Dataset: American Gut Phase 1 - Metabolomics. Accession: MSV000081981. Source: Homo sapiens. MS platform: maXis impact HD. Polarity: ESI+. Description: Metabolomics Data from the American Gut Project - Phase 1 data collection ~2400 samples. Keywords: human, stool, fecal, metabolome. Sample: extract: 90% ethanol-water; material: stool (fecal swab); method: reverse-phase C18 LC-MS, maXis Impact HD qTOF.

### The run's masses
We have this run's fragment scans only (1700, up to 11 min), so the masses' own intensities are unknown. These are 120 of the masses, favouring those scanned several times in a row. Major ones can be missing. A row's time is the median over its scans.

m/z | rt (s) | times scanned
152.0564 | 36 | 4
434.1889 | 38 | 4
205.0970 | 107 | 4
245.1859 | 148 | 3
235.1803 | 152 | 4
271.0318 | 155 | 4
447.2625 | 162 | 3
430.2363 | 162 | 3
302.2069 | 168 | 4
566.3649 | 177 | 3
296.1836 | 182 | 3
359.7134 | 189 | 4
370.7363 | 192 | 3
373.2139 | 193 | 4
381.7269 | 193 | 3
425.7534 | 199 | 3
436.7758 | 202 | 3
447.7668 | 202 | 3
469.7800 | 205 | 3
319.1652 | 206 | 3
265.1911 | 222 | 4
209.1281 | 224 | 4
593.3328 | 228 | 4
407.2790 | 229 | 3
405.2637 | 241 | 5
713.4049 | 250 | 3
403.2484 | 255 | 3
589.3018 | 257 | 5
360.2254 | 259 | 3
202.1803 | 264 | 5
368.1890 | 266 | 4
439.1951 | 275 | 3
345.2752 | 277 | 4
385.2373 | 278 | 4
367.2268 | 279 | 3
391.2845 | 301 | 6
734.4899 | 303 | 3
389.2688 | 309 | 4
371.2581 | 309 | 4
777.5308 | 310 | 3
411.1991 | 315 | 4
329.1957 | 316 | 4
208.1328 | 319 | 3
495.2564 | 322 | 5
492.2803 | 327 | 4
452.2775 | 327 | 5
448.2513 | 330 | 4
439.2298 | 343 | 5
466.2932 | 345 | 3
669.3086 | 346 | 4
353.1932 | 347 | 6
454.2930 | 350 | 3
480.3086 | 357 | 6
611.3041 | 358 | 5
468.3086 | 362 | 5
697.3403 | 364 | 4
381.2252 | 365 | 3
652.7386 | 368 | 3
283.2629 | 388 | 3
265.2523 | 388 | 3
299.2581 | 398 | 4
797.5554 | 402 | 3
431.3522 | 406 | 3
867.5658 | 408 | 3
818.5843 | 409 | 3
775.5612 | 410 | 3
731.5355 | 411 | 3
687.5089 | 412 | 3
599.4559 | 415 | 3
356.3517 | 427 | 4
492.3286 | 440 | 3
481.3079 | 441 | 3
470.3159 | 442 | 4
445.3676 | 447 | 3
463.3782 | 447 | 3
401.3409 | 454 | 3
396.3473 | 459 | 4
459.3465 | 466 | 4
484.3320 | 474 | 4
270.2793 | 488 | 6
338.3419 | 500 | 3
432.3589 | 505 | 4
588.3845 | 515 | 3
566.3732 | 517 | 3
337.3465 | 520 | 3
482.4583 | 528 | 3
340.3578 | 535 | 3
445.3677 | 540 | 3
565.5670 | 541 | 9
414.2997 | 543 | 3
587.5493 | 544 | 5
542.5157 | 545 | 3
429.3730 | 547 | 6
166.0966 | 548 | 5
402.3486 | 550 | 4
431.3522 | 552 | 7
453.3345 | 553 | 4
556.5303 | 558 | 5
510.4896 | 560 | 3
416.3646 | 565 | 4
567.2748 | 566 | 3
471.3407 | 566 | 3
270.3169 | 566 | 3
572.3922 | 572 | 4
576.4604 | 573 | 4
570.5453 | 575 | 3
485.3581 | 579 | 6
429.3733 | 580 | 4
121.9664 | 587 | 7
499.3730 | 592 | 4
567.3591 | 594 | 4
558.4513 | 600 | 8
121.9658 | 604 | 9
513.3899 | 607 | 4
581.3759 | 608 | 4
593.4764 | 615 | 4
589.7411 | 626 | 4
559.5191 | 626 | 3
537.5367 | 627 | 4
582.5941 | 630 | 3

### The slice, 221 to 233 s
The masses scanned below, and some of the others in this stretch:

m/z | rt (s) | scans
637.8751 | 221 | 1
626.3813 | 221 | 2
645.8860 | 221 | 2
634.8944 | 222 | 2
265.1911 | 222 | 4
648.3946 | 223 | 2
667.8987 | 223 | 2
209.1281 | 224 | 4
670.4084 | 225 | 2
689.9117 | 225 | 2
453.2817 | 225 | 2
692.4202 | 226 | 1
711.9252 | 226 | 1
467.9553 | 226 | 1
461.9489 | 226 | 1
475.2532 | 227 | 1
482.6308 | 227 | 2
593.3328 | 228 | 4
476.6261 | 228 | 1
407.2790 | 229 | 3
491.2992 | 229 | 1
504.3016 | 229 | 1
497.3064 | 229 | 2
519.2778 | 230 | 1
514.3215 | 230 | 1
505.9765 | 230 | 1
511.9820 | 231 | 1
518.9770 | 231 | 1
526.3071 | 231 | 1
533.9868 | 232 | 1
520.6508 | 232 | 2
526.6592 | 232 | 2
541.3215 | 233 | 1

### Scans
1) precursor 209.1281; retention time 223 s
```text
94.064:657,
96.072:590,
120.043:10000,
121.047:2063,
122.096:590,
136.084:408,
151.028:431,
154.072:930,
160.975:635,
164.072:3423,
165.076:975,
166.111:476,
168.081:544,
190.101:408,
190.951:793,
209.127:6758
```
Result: Peaks explained: 122.096 C8H12N+, 94.064 C6H8N+. Ion formula probably C11H17N2O2+. Much of the strong signal is not assigned to this ion.

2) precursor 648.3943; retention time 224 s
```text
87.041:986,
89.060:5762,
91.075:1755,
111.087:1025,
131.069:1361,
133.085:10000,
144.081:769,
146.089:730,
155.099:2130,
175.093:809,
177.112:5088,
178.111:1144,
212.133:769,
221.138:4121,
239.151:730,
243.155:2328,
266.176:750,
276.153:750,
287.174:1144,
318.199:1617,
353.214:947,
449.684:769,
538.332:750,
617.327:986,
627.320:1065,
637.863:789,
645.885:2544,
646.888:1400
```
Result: Fragment formulas: 133.085 C6H13O3+, 89.060 C4H9O2+. Ion formula probably C32H58NO12+. (p = 0.83)

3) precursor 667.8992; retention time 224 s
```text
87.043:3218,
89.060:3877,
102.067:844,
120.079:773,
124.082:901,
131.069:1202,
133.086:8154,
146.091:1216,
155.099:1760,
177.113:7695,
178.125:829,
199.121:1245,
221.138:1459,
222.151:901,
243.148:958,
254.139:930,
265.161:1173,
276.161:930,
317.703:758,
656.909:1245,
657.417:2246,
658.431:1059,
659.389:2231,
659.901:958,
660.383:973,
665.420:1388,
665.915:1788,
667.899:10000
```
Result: Low-mass fragments fit 133.086 C6H13O3+, 89.060 C4H9O2+, 87.043 C4H7O2+.

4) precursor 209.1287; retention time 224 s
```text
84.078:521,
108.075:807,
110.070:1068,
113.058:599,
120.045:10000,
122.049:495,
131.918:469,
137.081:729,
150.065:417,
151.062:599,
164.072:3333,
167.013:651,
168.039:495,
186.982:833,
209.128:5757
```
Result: Losses from the precursor: C2H7N to 164.072. Ion formula probably C11H17N2O2+. (p = 0.61)

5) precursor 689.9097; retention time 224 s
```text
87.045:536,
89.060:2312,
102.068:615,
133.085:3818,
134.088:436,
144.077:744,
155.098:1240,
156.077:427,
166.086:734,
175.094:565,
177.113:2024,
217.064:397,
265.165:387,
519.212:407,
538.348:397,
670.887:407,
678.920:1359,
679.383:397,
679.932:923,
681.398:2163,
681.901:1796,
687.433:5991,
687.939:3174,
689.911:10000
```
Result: Low-mass fragments fit 166.086 C9H12NO2+, 89.060 C4H9O2+.

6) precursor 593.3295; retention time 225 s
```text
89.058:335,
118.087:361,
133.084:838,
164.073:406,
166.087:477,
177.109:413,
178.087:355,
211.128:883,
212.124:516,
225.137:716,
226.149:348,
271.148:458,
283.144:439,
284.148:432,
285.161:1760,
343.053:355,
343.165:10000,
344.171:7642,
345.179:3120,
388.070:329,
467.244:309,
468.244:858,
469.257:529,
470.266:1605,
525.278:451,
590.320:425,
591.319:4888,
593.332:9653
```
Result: Fragment formulas: 345.179 C19H25N2O4+, 343.165 C19H23N2O4+. Ion C33H45N4O6+, likely [M+H]+ of C33H44N4O6; structure open. (p = 0.83). Likely class: Tetrapyrroles and derivatives.
Chance of each structure for C33H44N4O6 [M+H]+:
CCC1=C(C)C(=O)NC1CC1=NC(=Cc2[nH]c(CC3NC(=O)C(CC)C3C)c(C)c2CCC(=O)O)C(CCC(=O)O)=C1C (in silico): 0.12
CCC=C(C)C(Cc1[nH]c(C=C2N=C(CC3NC(=O)C(C)=C3CC)C(C)=C2CCC(=O)O)c(CCC(=O)O)c1C)NC=O: 0.04
something else: 0.84

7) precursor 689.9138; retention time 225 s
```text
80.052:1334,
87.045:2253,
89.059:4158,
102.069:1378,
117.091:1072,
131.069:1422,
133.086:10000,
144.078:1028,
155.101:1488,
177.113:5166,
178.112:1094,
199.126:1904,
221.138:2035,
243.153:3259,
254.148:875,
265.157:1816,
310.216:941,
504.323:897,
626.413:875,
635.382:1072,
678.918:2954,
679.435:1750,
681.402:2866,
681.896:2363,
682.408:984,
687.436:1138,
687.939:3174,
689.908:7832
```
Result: Low-mass fragments fit 133.086 C6H13O3+, 117.091 C6H13O2+, 89.059 C4H9O2+.

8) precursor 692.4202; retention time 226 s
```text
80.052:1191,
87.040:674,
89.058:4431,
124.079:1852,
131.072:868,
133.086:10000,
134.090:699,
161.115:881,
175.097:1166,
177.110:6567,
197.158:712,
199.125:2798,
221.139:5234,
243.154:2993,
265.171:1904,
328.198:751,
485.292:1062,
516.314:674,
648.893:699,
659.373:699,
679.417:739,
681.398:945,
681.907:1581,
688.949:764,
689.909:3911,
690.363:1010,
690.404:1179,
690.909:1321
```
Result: Ion formula probably C34H62NO13+. A better scan would help confirm this.

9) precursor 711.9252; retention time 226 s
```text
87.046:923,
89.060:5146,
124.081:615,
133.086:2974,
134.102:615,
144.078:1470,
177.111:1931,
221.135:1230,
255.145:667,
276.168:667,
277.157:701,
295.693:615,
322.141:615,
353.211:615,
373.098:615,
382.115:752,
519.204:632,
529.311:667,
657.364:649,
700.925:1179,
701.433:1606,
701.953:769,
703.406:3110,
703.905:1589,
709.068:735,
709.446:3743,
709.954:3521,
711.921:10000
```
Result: Low-mass fragments fit 133.086 C6H13O3+, 89.060 C4H9O2+.

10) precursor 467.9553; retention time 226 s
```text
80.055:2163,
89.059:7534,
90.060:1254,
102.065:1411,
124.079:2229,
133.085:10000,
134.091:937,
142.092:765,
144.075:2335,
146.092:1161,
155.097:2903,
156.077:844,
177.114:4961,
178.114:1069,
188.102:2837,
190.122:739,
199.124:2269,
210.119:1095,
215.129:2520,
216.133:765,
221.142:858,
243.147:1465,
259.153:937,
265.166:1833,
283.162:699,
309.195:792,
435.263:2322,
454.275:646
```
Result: Low-mass fragments fit 146.092 C5H12N3O2+, 89.059 C4H9O2+.

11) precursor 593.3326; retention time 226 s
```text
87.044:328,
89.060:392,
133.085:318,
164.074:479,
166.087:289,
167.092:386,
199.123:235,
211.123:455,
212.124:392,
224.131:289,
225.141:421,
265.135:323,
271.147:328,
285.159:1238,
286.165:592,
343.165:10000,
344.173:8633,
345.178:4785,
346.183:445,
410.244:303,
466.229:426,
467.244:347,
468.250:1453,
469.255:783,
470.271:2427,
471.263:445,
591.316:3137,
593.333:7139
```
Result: Fragments: 468.250 C26H34N3O5+, 343.165 C19H23N2O4+. Ion C33H45N4O6+, likely [M+H]+ of C33H44N4O6; structure open. (p = 0.86). Likely class: Tetrapyrroles and derivatives.
Chance of each structure for C33H44N4O6 [M+H]+:
CCC1=C(C)C(=O)NC1CC1=NC(=Cc2[nH]c(CC3NC(=O)C(CC)C3C)c(C)c2CCC(=O)O)C(CCC(=O)O)=C1C (in silico): 0.12
CCC=C(C)C(Cc1[nH]c(C=C2N=C(CC3NC(=O)C(C)=C3CC)C(C)=C2CCC(=O)O)c(CCC(=O)O)c1C)NC=O: 0.04
something else: 0.84

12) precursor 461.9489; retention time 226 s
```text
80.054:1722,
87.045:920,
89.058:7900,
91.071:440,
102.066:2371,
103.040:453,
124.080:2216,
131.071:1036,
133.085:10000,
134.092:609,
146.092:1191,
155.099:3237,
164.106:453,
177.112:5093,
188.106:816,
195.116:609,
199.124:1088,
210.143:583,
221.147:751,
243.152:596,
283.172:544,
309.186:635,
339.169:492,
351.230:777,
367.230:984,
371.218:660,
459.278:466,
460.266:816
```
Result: Low-mass fragments fit 146.092 C5H12N3O2+, 131.071 C6H11O3+, 102.066 C3H8N3O+.

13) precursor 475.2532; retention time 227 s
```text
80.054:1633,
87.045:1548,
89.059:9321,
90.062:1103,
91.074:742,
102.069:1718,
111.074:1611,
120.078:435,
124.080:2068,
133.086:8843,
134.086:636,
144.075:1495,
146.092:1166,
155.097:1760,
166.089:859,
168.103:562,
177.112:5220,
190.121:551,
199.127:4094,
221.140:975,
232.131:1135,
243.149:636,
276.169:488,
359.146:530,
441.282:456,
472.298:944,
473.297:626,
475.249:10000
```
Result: Low-mass fragments fit 146.092 C5H12N3O2+, 133.086 C6H13O3+.

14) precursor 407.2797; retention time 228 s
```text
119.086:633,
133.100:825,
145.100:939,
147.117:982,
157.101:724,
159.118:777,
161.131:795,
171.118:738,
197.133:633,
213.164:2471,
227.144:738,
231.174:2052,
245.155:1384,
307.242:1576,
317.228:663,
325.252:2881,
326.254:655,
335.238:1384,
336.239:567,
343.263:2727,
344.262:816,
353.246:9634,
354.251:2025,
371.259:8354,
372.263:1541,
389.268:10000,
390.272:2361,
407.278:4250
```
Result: Losses from the precursor: H2O to 389.268, 2 H2O to 371.259, CH2O2 + H2O to 343.263. Peaks explained: 389.268 C24H37O4+, 353.246 C24H33O2+, 343.263 C23H35O2+, 325.252 C23H33O+. [M+H]+ of C24H38O5; best candidate, uncertain: 3-alpha-7-beta-12-keto, CC(CCC(=O)O)C1CCC2C3C(O)CC4CC(O)CCC4(C)C3CC(=O)C12C. (p = 0.55). Likely class: Steroids and steroid derivatives.
Chance of each structure for C24H38O5 [M+H]+:
3-alpha-7-beta-12-keto, CC(CCC(=O)O)C1CCC2C3C(O)CC4CC(O)CCC4(C)C3CC(=O)C12C: 0.55
3alpha,12beta-Dihydroxy-11-oxo-5beta-cholan-24-oic Acid, CC(CCC(=O)O)C1CCC2C3CCC4CC(O)CCC4(C)C3C(=O)C(O)C12C: 0.05
CC(CCC(=O)O)C1CC(=O)C2C3CCC4CC(O)CCC4(C)C3CC(O)C12C: 0.04
something else: 0.36

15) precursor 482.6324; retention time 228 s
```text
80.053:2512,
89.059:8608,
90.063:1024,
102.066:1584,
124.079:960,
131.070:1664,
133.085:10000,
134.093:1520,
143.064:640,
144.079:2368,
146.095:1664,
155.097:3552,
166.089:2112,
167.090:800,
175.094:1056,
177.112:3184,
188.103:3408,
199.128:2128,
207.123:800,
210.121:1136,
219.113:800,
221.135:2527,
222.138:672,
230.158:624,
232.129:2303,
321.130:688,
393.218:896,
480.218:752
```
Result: Low-mass fragments fit 131.070 C6H11O3+, 102.066 C3H8N3O+.

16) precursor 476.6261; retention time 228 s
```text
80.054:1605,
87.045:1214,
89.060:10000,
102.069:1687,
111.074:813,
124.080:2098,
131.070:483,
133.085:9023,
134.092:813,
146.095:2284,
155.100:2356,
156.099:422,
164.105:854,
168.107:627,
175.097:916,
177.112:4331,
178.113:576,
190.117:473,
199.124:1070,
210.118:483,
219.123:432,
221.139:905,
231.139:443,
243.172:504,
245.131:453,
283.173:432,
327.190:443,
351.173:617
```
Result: Low-mass fragments fit 89.060 C4H9O2+, 87.045 C4H7O2+.

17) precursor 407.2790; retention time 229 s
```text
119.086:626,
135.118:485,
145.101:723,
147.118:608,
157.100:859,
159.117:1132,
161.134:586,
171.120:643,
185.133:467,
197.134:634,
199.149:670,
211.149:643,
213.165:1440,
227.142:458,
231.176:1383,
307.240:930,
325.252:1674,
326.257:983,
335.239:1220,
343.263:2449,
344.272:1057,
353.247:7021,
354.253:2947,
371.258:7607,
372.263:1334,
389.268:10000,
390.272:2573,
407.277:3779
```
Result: Losses from the precursor: H2O to 389.268, 2 H2O to 371.258, 3 H2O to 353.247, CH2O2 + H2O to 343.263. Peaks explained: 389.268 C24H37O4+, 371.258 C24H35O3+, 353.247 C24H33O2+, 343.263 C23H35O2+. [M+H]+ of C24H38O5; best candidate, uncertain: 3-alpha-7-beta-12-keto, CC(CCC(=O)O)C1CCC2C3C(O)CC4CC(O)CCC4(C)C3CC(=O)C12C. (p = 0.55). Likely class: Steroids and steroid derivatives.
Chance of each structure for C24H38O5 [M+H]+:
3-alpha-7-beta-12-keto, CC(CCC(=O)O)C1CCC2C3C(O)CC4CC(O)CCC4(C)C3CC(=O)C12C: 0.55
3alpha,12beta-Dihydroxy-11-oxo-5beta-cholan-24-oic Acid, CC(CCC(=O)O)C1CCC2C3CCC4CC(O)CCC4(C)C3C(=O)C(O)C12C: 0.05
CC(CCC(=O)O)C1CC(=O)C2C3CCC4CC(O)CCC4(C)C3CC(O)C12C: 0.04
something else: 0.36

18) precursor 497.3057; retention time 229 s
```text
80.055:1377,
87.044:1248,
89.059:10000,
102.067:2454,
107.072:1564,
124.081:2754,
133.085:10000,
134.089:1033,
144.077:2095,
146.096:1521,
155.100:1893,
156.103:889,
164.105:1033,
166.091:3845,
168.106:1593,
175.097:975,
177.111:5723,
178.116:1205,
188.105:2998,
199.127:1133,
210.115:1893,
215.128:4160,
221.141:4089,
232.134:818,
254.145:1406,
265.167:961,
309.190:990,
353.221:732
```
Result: Low-mass fragments fit 146.096 C10H12N+, 133.085 C6H13O3+, 89.059 C4H9O2+, 87.044 C4H7O2+.

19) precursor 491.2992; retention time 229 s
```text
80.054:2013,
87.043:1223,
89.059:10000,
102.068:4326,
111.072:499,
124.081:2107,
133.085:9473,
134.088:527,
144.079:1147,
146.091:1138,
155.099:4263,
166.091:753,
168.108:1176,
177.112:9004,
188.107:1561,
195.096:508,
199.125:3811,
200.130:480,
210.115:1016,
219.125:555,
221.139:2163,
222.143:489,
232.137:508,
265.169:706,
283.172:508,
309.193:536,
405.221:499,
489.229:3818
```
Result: Ion formula probably C28H43O7+. Another ion of the same compound would help confirm this. (p = 0.66)

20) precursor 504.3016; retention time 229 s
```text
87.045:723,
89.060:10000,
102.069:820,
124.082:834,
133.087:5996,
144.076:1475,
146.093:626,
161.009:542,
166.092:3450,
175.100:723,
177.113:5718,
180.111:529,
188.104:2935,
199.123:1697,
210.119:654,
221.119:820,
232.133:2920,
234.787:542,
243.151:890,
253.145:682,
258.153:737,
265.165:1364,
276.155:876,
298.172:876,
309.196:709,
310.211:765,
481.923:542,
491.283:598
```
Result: Ion formula probably C21H46NO12+. A better scan would help confirm this. (p = 0.80)

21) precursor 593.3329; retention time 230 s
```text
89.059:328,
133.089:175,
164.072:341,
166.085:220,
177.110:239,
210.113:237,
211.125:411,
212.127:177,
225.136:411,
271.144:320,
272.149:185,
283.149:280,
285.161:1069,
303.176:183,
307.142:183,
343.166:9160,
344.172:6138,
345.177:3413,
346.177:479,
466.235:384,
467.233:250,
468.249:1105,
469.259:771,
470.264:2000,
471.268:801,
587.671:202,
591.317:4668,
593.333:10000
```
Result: Ion C33H45N4O6+, likely [M+H]+ of C33H44N4O6; structure open. (p = 0.86). Likely class: Tetrapyrroles and derivatives.
Chance of each structure for C33H44N4O6 [M+H]+:
CCC1=C(C)C(=O)NC1CC1=NC(=Cc2[nH]c(CC3NC(=O)C(CC)C3C)c(C)c2CCC(=O)O)C(CCC(=O)O)=C1C (in silico): 0.12
CCC=C(C)C(Cc1[nH]c(C=C2N=C(CC3NC(=O)C(C)=C3CC)C(C)=C2CCC(=O)O)c(CCC(=O)O)c1C)NC=O: 0.04
something else: 0.84

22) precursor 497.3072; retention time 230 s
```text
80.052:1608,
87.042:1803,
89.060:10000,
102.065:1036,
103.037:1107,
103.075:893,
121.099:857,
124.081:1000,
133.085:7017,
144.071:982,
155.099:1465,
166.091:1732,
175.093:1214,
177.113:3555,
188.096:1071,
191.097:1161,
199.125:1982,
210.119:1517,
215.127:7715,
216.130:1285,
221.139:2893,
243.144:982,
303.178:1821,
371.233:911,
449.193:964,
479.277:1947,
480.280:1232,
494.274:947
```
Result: Losses from the precursor: NH3 to 480.280. Low-mass fragments fit 102.065 C3H8N3O+, 89.060 C4H9O2+.

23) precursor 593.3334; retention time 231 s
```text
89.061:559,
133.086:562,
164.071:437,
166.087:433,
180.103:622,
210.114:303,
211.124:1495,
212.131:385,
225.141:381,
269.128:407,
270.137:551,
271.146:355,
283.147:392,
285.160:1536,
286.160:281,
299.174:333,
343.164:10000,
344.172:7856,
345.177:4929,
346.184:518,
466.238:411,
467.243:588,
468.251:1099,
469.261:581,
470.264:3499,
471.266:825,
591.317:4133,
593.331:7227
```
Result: Fragment formulas: 345.177 C14H25N4O6+, 343.164 C19H23N2O4+. Ion C33H45N4O6+, likely [M+H]+ of C33H44N4O6; structure open. (p = 0.85). Likely class: Tetrapyrroles and derivatives.
Chance of each structure for C33H44N4O6 [M+H]+:
CCC1=C(C)C(=O)NC1CC1=NC(=Cc2[nH]c(CC3NC(=O)C(CC)C3C)c(C)c2CCC(=O)O)C(CCC(=O)O)=C1C (in silico): 0.12
CCC=C(C)C(Cc1[nH]c(C=C2N=C(CC3NC(=O)C(C)=C3CC)C(C)=C2CCC(=O)O)c(CCC(=O)O)c1C)NC=O: 0.04
something else: 0.84

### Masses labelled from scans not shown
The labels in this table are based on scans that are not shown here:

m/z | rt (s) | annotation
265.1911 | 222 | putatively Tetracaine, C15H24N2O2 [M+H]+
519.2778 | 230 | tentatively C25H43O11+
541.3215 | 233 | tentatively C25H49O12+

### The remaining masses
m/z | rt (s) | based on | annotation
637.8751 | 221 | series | likely a PEG-type polymer or detergent, one of a series with steps of C2H4O
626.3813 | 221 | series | likely a PEG-type polymer or detergent, one of a series with steps of C2H4O
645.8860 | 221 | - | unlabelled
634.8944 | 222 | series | likely a PEG-type polymer or detergent, one of a series with steps of C2H4O
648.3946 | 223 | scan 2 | tentatively C32H58NO12+, in a PEG-type series, so probably a contaminant
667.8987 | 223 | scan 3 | unlabelled
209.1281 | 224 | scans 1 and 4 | tentatively C11H17N2O2+ (the spectrum may be mixed)
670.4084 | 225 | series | likely a PEG-type polymer or detergent, one of a series with steps of C2H4O
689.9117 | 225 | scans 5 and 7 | unlabelled
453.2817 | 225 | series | likely a PEG-type polymer or detergent, one of a series with steps of C2H4O
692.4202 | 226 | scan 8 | tentatively C34H62NO13+, in a PEG-type series, so probably a contaminant
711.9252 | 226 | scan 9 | unlabelled
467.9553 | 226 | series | likely a PEG-type polymer or detergent, one of a series with steps of C2H4O
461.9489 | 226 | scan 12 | unlabelled
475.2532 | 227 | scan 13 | unlabelled
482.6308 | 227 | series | likely a PEG-type polymer or detergent, one of a series with steps of C2H4O
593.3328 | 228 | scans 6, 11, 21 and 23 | probably C33H44N4O6 [M+H]+
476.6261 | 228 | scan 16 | unlabelled
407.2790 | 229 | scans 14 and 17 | tentatively 3-alpha-7-beta-12-keto, C24H38O5 [M+H]+
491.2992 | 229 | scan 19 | tentatively C28H43O7+, in a PEG-type series, so probably a contaminant
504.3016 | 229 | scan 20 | tentatively C21H46NO12+
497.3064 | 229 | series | likely a PEG-type polymer or detergent, one of a series with steps of C2H4O
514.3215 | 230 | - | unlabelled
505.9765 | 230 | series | likely a PEG-type polymer or detergent, one of a series with steps of C2H4O
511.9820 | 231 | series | likely a PEG-type polymer or detergent, one of a series with steps of C2H4O
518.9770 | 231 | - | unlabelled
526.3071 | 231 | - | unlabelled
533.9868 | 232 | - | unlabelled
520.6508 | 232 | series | likely a PEG-type polymer or detergent, one of a series with steps of C2H4O
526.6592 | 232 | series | likely a PEG-type polymer or detergent, one of a series with steps of C2H4O